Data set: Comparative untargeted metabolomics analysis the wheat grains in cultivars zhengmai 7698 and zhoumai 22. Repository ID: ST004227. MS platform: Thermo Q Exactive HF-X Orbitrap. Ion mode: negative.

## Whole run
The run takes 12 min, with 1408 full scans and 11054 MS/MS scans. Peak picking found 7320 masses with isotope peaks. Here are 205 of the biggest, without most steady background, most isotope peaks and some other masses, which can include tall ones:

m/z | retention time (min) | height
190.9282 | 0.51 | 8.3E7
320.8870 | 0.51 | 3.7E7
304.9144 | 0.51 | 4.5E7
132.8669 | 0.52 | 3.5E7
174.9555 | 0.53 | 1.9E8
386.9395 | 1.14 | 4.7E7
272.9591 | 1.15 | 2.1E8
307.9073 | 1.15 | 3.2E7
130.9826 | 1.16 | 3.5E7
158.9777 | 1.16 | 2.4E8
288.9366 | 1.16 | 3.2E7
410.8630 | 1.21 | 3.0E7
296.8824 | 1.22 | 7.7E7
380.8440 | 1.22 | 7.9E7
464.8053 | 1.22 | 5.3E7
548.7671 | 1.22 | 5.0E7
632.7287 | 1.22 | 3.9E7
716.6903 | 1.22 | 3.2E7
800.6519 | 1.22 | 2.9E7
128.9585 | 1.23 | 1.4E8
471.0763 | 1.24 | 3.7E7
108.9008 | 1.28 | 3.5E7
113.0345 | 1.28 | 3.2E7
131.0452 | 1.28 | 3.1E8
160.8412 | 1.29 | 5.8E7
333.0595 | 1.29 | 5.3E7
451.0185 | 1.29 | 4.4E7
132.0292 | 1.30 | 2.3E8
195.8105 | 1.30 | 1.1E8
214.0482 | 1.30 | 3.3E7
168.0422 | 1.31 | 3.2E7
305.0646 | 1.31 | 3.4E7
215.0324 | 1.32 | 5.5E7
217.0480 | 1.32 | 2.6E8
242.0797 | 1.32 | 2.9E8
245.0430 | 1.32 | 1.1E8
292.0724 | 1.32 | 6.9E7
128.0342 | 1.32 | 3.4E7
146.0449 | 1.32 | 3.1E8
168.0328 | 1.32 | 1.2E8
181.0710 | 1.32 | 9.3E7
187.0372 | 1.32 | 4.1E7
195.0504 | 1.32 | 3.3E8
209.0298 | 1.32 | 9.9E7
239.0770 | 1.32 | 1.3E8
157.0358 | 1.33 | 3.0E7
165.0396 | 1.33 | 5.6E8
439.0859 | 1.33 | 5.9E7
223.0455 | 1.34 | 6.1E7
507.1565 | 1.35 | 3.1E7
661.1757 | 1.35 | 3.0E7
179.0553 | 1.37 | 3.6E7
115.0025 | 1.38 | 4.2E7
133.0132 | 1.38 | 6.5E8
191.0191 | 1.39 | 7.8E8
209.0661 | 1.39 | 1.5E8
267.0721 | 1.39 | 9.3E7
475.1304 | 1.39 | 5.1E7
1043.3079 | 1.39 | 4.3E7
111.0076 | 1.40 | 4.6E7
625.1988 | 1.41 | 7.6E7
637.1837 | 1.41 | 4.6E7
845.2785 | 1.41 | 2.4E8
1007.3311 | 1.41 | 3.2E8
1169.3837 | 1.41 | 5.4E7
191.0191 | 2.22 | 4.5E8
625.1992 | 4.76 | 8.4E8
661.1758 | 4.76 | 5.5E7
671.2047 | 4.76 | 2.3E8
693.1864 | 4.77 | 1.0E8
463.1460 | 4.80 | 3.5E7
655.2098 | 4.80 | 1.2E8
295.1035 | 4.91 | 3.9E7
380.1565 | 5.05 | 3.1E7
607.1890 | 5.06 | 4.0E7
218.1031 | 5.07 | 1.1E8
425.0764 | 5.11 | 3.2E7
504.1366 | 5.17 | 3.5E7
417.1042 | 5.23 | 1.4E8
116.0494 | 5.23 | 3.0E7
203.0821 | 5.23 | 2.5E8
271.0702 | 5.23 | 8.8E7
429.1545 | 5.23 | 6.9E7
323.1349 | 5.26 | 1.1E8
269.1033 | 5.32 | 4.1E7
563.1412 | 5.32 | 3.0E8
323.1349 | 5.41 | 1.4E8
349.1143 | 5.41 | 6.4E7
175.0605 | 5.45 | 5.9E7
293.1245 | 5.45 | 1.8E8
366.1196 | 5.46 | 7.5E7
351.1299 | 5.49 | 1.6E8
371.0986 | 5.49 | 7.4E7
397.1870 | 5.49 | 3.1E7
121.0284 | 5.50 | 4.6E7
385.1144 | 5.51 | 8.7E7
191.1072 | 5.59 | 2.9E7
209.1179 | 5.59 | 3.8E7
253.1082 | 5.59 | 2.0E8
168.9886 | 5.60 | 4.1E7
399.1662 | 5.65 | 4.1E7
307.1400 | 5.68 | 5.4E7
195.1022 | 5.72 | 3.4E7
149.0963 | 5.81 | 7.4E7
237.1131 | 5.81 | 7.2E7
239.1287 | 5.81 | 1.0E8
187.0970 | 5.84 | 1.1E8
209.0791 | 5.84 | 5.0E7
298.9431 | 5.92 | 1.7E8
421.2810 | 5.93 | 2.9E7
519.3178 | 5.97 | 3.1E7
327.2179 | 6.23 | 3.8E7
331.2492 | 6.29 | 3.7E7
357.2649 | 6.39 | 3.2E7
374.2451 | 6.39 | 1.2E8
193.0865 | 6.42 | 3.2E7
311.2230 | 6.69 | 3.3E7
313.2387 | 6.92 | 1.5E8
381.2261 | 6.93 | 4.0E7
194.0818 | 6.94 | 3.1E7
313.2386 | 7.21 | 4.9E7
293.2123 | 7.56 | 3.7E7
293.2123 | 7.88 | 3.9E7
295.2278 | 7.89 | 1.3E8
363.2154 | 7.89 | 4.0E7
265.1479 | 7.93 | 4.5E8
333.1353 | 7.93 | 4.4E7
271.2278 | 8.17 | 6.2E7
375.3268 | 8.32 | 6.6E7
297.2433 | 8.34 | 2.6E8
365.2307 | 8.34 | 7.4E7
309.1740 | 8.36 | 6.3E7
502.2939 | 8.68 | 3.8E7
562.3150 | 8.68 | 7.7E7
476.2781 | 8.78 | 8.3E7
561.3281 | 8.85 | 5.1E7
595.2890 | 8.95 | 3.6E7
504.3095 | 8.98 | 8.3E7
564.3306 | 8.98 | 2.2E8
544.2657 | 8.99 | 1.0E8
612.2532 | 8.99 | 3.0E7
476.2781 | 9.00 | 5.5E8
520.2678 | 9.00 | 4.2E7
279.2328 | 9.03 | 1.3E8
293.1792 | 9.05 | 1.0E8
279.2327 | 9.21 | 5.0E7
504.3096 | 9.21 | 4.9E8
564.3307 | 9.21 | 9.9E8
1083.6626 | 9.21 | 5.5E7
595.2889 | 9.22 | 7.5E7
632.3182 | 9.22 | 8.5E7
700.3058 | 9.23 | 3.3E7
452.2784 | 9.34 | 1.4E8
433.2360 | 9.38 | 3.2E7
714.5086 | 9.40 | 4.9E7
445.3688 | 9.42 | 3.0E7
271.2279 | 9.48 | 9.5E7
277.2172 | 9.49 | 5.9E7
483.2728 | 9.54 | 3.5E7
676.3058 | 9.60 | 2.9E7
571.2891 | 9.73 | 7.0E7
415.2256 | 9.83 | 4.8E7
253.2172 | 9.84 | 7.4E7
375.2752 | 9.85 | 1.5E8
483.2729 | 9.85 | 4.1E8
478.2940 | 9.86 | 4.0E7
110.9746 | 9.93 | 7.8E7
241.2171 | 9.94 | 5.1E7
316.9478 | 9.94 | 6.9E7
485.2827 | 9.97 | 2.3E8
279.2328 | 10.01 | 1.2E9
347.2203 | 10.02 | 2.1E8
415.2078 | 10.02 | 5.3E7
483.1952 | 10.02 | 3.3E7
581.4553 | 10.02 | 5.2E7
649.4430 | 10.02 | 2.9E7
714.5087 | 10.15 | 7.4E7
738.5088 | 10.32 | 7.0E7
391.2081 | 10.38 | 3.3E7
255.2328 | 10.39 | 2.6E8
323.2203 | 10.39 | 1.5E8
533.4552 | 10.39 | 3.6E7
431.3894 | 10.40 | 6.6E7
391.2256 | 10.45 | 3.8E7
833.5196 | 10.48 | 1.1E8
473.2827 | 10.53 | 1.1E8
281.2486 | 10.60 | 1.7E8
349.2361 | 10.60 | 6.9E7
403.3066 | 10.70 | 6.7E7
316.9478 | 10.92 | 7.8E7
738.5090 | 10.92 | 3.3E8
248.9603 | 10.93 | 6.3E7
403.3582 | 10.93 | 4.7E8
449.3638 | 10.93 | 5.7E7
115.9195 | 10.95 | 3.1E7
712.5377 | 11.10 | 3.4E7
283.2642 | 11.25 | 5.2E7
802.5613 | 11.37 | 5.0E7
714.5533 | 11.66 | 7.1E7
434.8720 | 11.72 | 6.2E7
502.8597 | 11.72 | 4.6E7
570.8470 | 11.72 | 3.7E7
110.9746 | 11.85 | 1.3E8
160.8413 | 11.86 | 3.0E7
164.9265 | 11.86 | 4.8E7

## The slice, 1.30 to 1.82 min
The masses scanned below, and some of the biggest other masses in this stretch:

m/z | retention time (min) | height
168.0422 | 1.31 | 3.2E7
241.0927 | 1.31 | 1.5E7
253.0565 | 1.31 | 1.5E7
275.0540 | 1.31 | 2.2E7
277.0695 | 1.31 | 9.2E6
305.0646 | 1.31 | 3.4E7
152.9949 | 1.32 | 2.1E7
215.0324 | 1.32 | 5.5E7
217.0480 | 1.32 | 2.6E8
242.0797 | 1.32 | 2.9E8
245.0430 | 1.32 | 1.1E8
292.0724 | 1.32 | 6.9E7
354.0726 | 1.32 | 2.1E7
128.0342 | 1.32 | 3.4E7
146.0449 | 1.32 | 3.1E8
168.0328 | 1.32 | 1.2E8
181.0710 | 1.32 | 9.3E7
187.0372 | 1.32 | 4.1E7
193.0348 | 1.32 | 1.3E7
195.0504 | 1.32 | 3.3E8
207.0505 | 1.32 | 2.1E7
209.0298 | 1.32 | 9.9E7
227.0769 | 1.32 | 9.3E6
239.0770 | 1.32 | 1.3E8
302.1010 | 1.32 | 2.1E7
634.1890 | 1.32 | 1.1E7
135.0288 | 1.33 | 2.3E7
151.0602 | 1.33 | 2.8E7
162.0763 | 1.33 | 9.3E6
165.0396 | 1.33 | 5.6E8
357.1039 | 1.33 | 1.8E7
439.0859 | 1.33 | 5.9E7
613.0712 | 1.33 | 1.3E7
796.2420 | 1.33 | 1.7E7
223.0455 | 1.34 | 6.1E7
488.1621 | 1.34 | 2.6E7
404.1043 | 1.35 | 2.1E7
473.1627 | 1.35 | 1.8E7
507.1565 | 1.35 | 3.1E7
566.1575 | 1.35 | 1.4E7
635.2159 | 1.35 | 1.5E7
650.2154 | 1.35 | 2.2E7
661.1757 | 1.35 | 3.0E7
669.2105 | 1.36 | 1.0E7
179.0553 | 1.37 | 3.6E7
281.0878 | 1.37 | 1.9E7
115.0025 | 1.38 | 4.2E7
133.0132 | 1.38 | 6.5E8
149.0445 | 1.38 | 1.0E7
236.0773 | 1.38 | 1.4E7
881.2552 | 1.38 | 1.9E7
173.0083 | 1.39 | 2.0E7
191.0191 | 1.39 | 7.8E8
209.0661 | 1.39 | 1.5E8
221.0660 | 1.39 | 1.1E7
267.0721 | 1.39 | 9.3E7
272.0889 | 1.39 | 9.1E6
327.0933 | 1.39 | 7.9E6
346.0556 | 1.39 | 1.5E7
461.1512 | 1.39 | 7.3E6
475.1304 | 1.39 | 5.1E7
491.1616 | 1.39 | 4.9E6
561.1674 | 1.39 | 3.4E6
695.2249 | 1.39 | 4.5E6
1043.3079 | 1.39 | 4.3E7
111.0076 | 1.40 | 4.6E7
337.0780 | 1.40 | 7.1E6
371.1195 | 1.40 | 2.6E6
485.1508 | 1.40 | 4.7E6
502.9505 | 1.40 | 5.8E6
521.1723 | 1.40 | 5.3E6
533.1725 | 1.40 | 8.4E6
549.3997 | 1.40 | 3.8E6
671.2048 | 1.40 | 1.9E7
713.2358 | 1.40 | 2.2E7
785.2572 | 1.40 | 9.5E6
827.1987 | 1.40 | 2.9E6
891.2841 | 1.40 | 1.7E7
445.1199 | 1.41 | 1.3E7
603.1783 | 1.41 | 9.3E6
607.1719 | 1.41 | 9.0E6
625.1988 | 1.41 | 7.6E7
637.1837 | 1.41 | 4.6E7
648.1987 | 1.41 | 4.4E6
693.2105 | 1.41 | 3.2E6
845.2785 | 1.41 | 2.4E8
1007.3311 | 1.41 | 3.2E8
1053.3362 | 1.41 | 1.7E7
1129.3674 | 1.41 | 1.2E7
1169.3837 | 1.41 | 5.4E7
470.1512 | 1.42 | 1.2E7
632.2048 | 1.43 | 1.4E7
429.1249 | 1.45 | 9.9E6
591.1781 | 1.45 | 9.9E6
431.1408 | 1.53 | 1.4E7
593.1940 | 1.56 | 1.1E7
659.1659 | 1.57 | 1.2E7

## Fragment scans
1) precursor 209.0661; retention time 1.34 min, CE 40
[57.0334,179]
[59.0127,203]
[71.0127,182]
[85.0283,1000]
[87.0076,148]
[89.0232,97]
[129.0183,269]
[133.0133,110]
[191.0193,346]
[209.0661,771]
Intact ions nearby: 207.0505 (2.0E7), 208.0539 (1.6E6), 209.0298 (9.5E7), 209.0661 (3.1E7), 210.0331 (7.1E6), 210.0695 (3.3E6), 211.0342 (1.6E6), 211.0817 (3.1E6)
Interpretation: Ion formula C7H13O7-; adduct and structure open. Confidence 1.00.
Assigned peaks:
- 209.0661 C7H13O7- precursor
- 133.0133 C4H5O5- (loss of C3H8O2)
- 129.0183 C5H5O4-
- 89.0232 C3H5O3-
- 87.0076 C3H3O3-
- 85.0283 C4H5O2-
- 71.0127 C3H3O2-
- 59.0127 C2H3O2-
- 57.0334 C3H5O-

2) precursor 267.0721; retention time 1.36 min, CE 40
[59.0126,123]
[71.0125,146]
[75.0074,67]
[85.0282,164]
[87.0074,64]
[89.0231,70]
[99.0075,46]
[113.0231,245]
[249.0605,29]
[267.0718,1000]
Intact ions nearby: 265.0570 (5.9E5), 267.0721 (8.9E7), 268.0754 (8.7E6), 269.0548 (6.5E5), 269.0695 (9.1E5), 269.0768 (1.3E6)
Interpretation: Likely formula C9H16O9 ([M-H]-, ion C9H15O9-). Confidence 0.99.
Candidates for C9H16O9 [M-H]-, with the chance of each:
- 6% O=C(O)C1OC(OCC(O)CO)C(O)C(O)C1O (in silico)
- 5% O=C(O)C1OC(C(O)C(O)CO)C(O)C(O)C1O
- 4% O=C(O)C1OC(OC(CO)CO)C(O)C(O)C1O (in silico)
- 85% not listed
Assigned peaks:
- 267.0718 C9H15O9- precursor
- 249.0605 C9H13O8- (loss of H2O)
- 113.0231 C5H5O3-
- 99.0075 C4H3O3-
- 89.0231 C3H5O3-
- 87.0074 C3H3O3-
- 85.0282 C4H5O2-
- 75.0074 C2H3O3-
- 71.0125 C3H3O2-
- 59.0126 C2H3O2-

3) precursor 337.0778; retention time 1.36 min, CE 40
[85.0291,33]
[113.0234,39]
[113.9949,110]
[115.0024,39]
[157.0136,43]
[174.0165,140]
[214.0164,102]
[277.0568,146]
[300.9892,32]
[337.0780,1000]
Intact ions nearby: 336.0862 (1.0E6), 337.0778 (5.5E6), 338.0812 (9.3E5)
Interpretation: Mass differences fit C6H12O6 to 157.0136.

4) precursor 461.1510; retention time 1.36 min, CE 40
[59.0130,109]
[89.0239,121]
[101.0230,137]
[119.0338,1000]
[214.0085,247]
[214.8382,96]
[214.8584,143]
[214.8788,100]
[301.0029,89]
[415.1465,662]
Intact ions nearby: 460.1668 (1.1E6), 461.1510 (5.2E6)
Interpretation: Best ion formula, uncertain: C16H29O15-. Confidence 0.87.
Assigned peaks:
- 119.0338 C4H7O4-
- 101.0230 C4H5O3-
- 89.0239 C3H5O3-
- 59.0130 C2H3O2-

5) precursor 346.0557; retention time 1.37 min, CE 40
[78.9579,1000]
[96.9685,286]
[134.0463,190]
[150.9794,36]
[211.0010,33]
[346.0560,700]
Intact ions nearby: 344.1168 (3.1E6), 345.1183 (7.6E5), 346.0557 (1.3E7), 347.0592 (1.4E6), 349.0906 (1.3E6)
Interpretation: adenosine 5'-monophosphate, C10H14N5O7P, [M-H]-, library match (level 2). SMILES Nc1ncnc2c1ncn2C1OC(COP(=O)(O)O)C(O)C1O The isomer 3'-AMP (Nc1ncnc2c1ncn2C1OC(CO)C(OP(=O)(O)O)C1O) fits about as well. Compound class: Purine nucleotides.
Assigned peaks:
- 346.0560 C10H13N5O7P- precursor
- 211.0010 C6H4N4O3P-
- 150.9794 C3H4O5P-
- 134.0463 C5H4N5-
- 96.9685 H2O4P-
- 78.9579 O3P-

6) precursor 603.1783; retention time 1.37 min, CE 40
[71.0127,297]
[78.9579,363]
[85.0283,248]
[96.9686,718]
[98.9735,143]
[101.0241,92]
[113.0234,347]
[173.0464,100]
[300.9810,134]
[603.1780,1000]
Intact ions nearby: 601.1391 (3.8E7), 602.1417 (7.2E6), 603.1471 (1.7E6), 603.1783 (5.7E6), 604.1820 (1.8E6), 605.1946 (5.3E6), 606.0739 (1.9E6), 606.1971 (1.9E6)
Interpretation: Unassigned.

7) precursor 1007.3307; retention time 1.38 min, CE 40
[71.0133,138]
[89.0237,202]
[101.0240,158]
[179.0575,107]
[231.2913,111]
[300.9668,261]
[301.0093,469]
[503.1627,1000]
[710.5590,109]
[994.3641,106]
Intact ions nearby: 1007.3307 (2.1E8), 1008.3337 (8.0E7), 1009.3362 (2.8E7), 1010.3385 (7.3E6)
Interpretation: Possibly a dimer of the ion at 503.1627.

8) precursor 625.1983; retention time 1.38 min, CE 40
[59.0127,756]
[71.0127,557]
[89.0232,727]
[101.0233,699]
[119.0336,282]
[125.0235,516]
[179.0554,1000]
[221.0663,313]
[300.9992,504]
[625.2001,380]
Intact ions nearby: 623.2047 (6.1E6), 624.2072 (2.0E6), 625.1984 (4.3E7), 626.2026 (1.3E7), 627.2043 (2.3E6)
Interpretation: [M-H]- of C25H38O18; a weak lead is COc1ccc(OC2OC(COC3OC(COC4OC(CO)C(O)C(O)C4O)C(O)C(O)C3O)C(O)C(O)C2O)cc1O or something close to it. Confidence 0.51.
Assigned peaks:
- 625.2001 C25H37O18- precursor
- 179.0554 C6H11O6-
- 125.0235 C6H5O3-
- 119.0336 C4H7O4-
- 101.0233 C4H5O3-
- 89.0232 C3H5O3-
- 71.0127 C3H3O2-
- 59.0127 C2H3O2-

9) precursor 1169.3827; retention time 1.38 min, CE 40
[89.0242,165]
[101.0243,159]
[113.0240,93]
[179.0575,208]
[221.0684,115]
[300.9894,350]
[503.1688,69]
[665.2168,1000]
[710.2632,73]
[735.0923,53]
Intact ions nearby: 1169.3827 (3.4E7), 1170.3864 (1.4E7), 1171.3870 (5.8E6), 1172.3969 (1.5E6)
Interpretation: Not annotated.

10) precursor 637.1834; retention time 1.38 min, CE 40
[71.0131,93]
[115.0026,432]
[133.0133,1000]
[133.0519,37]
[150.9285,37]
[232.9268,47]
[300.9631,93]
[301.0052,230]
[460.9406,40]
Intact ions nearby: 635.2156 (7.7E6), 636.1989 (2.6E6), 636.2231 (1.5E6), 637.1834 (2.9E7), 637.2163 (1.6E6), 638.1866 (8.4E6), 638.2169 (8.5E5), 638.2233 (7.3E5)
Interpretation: Best ion formula, uncertain: C22H37O21-. This ion alone may not settle the call. Confidence 0.84.
Assigned peaks:
- 133.0133 C4H5O5-
- 115.0026 C4H3O4-
- 71.0131 C3H3O2-

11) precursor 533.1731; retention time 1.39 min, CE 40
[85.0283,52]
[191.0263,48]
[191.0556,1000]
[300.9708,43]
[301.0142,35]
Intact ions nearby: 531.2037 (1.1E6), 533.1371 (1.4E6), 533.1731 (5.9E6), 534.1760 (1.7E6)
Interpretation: Best ion formula, uncertain: C19H33O17-. A better scan would help confirm this. Confidence 0.80.
Assigned peaks:
- 191.0556 C7H11O6-
- 85.0283 C4H5O2-

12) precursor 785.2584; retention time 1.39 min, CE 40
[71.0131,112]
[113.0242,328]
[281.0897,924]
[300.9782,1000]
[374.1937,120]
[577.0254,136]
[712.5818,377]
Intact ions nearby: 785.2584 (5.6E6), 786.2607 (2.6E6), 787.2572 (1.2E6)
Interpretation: Unknown.

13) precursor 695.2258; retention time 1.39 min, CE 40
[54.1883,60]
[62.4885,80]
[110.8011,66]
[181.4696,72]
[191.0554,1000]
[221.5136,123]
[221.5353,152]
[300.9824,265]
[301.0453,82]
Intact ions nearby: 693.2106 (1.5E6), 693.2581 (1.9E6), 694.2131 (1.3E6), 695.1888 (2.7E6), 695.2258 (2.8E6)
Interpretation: Best ion formula, uncertain: C25H43O22-. Confidence 0.67.
Assigned peaks:
- 191.0554 C7H11O6-

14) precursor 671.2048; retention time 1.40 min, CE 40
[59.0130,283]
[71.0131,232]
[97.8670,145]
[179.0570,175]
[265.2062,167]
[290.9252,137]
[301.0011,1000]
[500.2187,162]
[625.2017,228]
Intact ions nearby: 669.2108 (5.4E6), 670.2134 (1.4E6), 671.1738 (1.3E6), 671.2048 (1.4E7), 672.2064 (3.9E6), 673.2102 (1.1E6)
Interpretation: Comes out with scan 8, and the two masses fit one molecule, C25H38O18, as [M-H]- there and [M+HCOO]- here. So this ion is probably C26H39O20-.

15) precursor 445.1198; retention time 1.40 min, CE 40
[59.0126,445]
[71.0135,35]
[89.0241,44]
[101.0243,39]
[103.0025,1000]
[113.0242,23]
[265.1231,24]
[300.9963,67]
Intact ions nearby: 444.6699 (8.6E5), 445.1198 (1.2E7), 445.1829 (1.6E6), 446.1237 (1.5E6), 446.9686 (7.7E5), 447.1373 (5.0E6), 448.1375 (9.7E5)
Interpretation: Candidate ion formulas, none certain: C16H21N4O11- 0.09.

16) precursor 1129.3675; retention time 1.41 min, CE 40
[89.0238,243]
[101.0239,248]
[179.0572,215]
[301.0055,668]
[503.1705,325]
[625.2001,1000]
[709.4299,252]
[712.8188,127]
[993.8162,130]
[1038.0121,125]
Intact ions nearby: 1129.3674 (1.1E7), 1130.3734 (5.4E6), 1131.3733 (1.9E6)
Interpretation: No annotation.

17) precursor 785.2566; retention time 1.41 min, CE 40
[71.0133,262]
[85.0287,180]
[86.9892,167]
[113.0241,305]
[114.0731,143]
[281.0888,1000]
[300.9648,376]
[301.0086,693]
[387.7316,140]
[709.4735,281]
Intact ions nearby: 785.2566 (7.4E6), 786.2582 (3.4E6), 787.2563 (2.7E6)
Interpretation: Unassigned.

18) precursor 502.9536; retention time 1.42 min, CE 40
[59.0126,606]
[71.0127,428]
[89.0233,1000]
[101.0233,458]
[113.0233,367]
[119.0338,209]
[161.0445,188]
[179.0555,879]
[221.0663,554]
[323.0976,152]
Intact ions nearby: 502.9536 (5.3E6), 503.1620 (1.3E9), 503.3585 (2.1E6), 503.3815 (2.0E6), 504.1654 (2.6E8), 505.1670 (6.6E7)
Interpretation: Unassigned. The spectrum may be mixed.

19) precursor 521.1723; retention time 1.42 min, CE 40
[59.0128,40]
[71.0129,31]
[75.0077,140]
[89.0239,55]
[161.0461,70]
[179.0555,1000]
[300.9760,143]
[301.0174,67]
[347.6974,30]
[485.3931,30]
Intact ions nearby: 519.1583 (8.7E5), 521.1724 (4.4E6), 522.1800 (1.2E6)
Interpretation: Best ion formula, uncertain: C18H33O17-. Confidence 0.67.
Assigned peaks:
- 179.0555 C6H11O6-
- 89.0239 C3H5O3-
- 75.0077 C2H3O3-
- 59.0128 C2H3O2-

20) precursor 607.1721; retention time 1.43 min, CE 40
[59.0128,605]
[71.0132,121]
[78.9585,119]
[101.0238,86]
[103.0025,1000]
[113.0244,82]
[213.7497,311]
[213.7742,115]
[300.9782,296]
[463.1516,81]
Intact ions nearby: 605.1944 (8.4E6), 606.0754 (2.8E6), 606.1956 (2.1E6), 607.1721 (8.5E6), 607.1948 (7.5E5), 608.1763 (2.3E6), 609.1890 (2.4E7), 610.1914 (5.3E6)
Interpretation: Best ion formula, uncertain: C21H35O20-. This ion alone may not settle the call. Confidence 0.76.
Assigned peaks:
- 113.0244 C5H5O3-
- 103.0025 C3H3O4-
- 101.0238 C4H5O3-
- 71.0132 C3H3O2-
- 59.0128 C2H3O2-

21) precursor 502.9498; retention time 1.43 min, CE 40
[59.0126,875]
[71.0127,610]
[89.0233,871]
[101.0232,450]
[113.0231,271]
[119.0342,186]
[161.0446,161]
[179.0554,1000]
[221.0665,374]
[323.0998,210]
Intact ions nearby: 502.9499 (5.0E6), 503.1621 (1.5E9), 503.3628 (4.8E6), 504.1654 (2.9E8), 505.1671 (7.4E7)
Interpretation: Not annotated. The spectrum may be mixed.

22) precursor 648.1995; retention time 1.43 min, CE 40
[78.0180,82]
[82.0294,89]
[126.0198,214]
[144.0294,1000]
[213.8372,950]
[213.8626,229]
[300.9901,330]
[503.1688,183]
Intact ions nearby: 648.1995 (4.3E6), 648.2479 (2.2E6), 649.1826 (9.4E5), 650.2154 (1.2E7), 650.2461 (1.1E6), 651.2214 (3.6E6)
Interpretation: No annotation.

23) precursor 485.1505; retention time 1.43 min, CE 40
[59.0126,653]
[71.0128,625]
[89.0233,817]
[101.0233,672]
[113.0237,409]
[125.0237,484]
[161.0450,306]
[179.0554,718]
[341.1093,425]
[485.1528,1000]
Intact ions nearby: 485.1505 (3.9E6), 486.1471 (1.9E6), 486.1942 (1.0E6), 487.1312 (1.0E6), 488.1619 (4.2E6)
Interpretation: Candidate ion formulas, none certain: C23H25N4O6S- 0.24.

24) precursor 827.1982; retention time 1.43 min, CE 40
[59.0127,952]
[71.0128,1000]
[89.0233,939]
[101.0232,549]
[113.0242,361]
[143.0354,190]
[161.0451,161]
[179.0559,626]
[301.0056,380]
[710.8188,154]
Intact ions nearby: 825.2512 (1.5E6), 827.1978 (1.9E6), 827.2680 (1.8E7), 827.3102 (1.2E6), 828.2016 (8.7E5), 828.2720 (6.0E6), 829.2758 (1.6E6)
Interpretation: Unassigned. The spectrum may be mixed.

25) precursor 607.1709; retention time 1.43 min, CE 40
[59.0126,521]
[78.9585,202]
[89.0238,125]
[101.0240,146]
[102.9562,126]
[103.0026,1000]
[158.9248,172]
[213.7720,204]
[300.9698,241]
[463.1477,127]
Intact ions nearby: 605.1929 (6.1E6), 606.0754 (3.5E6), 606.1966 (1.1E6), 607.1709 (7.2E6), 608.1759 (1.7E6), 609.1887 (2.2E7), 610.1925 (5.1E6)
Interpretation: Best ion formula, uncertain: C21H35O20-. This ion alone may not settle the call. Confidence 0.74.
Assigned peaks:
- 103.0026 C3H3O4-
- 101.0240 C4H5O3-
- 89.0238 C3H5O3-
- 59.0126 C2H3O2-

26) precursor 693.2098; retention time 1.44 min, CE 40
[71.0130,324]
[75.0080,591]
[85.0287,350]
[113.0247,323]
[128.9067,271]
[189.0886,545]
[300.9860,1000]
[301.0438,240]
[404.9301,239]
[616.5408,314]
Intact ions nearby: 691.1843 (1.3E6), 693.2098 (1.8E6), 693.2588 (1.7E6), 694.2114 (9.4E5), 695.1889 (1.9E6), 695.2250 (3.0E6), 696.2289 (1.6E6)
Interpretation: Best ion formula, uncertain: C25H41O22-.

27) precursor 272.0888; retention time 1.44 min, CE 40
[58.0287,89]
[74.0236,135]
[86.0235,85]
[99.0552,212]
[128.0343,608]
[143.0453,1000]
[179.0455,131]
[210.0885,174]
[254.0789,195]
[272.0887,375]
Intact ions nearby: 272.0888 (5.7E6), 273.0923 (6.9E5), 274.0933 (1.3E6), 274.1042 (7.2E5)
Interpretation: Ion formula C10H14N3O6-; adduct and structure open. Confidence 1.00. Likely class: Carboxylic acids and derivatives.
Assigned peaks:
- 272.0887 C10H14N3O6- precursor
- 179.0455 C8H7N2O3- (loss of C2H7NO3)
- 143.0453 C5H7N2O3-
- 128.0343 C5H6NO3-
- 99.0552 C4H7N2O-
- 86.0235 C3H4NO2-
- 74.0236 C2H4NO2-
- 58.0287 C2H4NO-

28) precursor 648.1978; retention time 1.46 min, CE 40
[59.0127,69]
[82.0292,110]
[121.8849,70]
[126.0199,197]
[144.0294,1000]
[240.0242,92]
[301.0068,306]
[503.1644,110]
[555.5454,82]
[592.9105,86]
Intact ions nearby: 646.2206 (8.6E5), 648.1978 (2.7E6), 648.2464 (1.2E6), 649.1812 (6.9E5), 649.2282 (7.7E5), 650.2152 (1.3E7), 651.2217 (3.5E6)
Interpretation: No annotation.

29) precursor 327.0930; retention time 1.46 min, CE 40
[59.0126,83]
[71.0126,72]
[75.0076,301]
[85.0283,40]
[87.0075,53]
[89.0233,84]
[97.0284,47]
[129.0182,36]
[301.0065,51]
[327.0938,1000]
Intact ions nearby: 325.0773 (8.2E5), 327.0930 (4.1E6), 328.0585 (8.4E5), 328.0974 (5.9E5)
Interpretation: Candidate ion formulas, none certain: C11H19O11- 0.87. If C11H19O11-: peaks explained: 129.0182 C5H5O4-, 97.0284 C5H5O2-, 89.0233 C3H5O3-, 87.0075 C3H3O3-, 85.0283 C4H5O2-, 75.0076 C2H3O3-, 71.0126 C3H3O2-, 59.0126 C2H3O2-.

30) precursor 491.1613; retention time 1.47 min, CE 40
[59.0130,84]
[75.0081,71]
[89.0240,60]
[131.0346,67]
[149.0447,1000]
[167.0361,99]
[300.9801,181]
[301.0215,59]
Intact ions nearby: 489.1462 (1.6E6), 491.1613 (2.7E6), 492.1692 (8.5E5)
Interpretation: Best ion formula, uncertain: C17H31O16-. A better scan would help confirm this. Confidence 0.77.
Assigned peaks:
- 149.0447 C5H9O5-
- 131.0346 C5H7O4-
- 89.0240 C3H5O3-
- 75.0081 C2H3O3-
- 59.0130 C2H3O2-

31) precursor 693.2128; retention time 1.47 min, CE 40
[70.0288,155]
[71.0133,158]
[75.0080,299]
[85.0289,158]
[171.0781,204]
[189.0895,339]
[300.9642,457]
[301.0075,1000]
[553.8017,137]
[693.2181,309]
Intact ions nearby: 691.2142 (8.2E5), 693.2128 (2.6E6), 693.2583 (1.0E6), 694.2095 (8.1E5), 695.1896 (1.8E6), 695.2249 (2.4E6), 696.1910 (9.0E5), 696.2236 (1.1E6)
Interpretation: No annotation.

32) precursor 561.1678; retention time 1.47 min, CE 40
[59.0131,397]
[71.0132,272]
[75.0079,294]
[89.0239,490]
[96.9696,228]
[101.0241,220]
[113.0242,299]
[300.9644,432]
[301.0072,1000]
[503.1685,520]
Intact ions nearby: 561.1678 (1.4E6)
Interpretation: Best ion formula, uncertain: C20H33O18-.

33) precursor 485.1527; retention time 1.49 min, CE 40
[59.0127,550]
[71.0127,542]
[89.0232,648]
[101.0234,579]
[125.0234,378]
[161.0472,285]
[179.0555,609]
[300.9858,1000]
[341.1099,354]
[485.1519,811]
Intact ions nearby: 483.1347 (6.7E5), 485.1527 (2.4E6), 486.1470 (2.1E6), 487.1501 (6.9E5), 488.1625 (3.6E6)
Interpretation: Mass differences fit C12H20O10 to 161.0472.

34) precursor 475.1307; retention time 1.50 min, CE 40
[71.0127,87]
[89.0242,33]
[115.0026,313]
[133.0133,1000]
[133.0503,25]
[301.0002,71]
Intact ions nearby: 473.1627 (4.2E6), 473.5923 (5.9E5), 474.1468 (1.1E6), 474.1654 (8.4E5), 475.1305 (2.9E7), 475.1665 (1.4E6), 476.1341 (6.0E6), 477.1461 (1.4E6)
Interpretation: Best ion formula, uncertain: C16H27O16-. Confidence 0.51.
Assigned peaks:
- 133.0133 C4H5O5-
- 115.0026 C4H3O4-
- 71.0127 C3H3O2-

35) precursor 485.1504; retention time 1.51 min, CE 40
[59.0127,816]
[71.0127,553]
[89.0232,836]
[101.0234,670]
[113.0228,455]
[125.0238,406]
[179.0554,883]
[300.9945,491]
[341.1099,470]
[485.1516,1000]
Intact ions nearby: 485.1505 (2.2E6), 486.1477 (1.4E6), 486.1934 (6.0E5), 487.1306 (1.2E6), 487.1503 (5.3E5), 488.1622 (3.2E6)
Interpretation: Candidate ion formulas, none certain: C23H25N4O6S- 0.22.

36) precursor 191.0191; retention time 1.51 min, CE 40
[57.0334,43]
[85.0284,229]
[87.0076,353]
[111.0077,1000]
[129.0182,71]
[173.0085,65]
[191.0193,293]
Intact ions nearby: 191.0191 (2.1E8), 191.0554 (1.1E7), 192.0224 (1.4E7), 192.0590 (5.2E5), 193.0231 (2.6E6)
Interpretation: Level 2: Citric acid | C6H8O7 | [M-H]- | C(=O)(O)C(O)(CC(=O)O)CC(=O)O. (Organic acids and derivatives / Carboxylic acids and derivatives).
Assigned peaks:
- 191.0193 C6H7O7- precursor
- 173.0085 C6H5O6- (loss of H2O)
- 129.0182 C5H5O4- (loss of CH2O3)
- 111.0077 C5H3O3- (loss of CH4O4)
- 87.0076 C3H3O3-
- 85.0284 C4H5O2-
- 57.0334 C3H5O-

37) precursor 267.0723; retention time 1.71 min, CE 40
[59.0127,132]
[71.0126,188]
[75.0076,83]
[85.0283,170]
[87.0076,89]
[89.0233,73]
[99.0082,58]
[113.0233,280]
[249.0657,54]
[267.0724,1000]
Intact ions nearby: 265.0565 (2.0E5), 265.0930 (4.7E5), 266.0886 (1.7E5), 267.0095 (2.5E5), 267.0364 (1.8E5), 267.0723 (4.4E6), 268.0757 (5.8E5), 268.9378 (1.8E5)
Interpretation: Mass differences fit C6H12O6 to 87.0076.

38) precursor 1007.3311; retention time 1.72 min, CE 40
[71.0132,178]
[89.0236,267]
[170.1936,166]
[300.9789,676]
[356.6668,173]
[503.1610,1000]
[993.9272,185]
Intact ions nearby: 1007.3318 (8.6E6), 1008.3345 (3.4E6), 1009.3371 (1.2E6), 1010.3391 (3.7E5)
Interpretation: Possibly a dimer of the ion at 503.1610.

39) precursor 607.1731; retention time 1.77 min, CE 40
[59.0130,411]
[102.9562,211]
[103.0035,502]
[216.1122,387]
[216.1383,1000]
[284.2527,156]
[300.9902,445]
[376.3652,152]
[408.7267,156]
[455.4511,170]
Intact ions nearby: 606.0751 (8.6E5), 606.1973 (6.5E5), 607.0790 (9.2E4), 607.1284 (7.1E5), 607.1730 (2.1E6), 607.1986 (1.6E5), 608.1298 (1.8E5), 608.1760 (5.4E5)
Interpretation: Not annotated.

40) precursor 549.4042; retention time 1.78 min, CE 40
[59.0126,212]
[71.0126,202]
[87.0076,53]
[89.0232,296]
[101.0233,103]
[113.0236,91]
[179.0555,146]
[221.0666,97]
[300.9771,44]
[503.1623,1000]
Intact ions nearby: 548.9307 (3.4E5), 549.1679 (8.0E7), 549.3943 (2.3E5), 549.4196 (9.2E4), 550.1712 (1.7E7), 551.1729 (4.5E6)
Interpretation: Unknown.

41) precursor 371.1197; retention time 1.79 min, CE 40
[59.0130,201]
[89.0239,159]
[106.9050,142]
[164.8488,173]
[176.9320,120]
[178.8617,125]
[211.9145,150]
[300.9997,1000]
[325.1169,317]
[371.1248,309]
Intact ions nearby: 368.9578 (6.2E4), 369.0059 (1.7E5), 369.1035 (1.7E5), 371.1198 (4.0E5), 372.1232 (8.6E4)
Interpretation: Best ion formula, uncertain: C13H23O12-. Much of the strong signal is not assigned to this ion.

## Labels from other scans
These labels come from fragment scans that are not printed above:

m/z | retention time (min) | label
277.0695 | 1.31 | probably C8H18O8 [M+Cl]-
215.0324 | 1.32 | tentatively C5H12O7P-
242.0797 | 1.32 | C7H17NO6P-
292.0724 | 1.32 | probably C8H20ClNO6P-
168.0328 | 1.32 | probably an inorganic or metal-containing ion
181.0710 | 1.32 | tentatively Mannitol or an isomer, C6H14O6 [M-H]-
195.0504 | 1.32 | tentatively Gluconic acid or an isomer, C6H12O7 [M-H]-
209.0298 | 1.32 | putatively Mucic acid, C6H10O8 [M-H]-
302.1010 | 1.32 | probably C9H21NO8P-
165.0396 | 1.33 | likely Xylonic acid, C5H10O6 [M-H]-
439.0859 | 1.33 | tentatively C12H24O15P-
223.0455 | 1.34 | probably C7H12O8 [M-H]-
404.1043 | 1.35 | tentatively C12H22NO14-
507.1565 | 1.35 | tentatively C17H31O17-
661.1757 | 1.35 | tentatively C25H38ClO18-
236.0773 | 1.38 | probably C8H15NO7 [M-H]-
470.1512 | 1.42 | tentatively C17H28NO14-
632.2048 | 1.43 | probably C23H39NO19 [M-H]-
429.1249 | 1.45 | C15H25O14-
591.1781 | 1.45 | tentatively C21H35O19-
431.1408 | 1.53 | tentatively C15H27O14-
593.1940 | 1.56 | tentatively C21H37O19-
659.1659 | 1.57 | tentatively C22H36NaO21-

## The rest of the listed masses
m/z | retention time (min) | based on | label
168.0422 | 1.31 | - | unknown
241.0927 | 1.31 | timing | probably [M-H]- of the molecule that gives 277.0695 (C8H18O8)
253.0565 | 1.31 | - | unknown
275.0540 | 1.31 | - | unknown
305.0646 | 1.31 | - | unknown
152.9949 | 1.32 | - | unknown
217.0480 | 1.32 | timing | probably [M+Cl]- of the molecule that gives 181.0710 (tentatively Mannitol or an isomer)
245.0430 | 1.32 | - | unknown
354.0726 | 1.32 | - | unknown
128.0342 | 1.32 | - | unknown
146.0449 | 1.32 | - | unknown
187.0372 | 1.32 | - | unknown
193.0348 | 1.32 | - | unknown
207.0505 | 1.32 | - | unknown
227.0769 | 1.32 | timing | probably [M+HCOO]- of the molecule that gives 181.0710 (tentatively Mannitol or an isomer)
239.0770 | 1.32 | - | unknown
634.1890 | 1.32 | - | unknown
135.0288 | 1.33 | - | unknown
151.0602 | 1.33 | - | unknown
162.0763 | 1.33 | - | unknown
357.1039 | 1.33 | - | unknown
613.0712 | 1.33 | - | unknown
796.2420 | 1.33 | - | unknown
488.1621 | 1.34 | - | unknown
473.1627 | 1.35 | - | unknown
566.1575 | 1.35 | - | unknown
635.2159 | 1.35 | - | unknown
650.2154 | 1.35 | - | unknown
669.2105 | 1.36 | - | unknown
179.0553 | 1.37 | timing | probably an in-source fragment of the molecule that gives 625.1988 (C25H38O18)
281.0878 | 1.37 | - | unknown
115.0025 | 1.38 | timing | probably an in-source fragment of the molecule that gives 475.1304 (tentatively C16H27O16-)
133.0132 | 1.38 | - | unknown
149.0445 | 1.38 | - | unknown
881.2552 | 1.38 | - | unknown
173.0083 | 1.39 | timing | probably [M-H-H2O]- of the molecule that gives 191.0191 (putatively Citric acid)
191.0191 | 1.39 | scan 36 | putatively Citric acid, C6H8O7 [M-H]-
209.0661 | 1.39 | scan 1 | C7H13O7-
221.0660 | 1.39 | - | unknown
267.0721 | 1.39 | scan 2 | probably C9H16O9 [M-H]-
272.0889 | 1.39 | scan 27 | C10H14N3O6-
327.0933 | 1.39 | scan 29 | unknown
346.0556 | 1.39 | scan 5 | putatively adenosine 5'-monophosphate or an isomer, C10H14N5O7P [M-H]-
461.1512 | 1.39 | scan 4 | tentatively C16H29O15-
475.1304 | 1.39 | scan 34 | tentatively C16H27O16-
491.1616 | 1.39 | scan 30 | tentatively C17H31O16-
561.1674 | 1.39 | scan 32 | tentatively C20H33O18-
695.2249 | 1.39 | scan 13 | tentatively C25H43O22-
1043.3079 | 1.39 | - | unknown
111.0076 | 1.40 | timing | probably an in-source fragment of the molecule that gives 191.0191 (putatively Citric acid)
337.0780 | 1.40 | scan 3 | unknown
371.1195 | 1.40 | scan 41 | tentatively C13H23O12- (the spectrum may be mixed)
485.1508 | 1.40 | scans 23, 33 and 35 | unknown
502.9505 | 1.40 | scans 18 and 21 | unknown
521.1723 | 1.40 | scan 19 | tentatively C18H33O17-
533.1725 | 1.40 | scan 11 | tentatively C19H33O17-
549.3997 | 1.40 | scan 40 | unknown
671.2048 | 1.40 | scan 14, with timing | probably [M+HCOO]- of the molecule that gives 625.1988 (C25H38O18)
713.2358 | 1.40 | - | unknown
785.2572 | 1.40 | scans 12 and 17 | unknown
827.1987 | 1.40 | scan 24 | unknown
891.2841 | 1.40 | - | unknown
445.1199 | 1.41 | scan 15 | unknown
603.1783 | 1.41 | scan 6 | unknown
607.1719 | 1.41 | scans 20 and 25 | tentatively C21H35O20-
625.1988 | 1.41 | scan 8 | tentatively COc1ccc(OC2OC(COC3OC(COC4OC(CO)C(O)C(O)C4O)C(O)C(O)C3O)C(O)C(O)C2O)cc1O or an isomer, C25H38O18 [M-H]-
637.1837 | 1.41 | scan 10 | tentatively C22H37O21-
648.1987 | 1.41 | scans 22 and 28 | unknown
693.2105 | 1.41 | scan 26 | tentatively C25H41O22-
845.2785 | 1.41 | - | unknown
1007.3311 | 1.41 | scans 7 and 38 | unknown
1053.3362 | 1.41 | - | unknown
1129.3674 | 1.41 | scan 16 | unknown
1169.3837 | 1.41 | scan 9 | unknown

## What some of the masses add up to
- At 1.31 min, 2 masses probably come from one molecule, C8H18O8: 277.0695 [M+Cl]- and 241.0927 [M-H]-.
- At 1.32 min, 3 masses probably come from one molecule, tentatively Mannitol or an isomer (C6H14O6): 181.0710 [M-H]-, 227.0769 [M+HCOO]- and 217.0480 [M+Cl]-.
- At 1.39 min, 3 masses probably come from one molecule, putatively Citric acid (C6H8O7): 191.0191 [M-H]-, 173.0083 [M-H-H2O]- and 111.0076 fragment.
- At 1.41 min, 3 masses probably come from one molecule, tentatively COc1ccc(OC2OC(COC3OC(COC4OC(CO)C(O)C(O)C4O)C(O)C(O)C3O)C(O)C(O)C2O)cc1O or an isomer (C25H38O18): 625.1988 [M-H]-, 671.2048 [M+HCOO]- and 179.0553 fragment.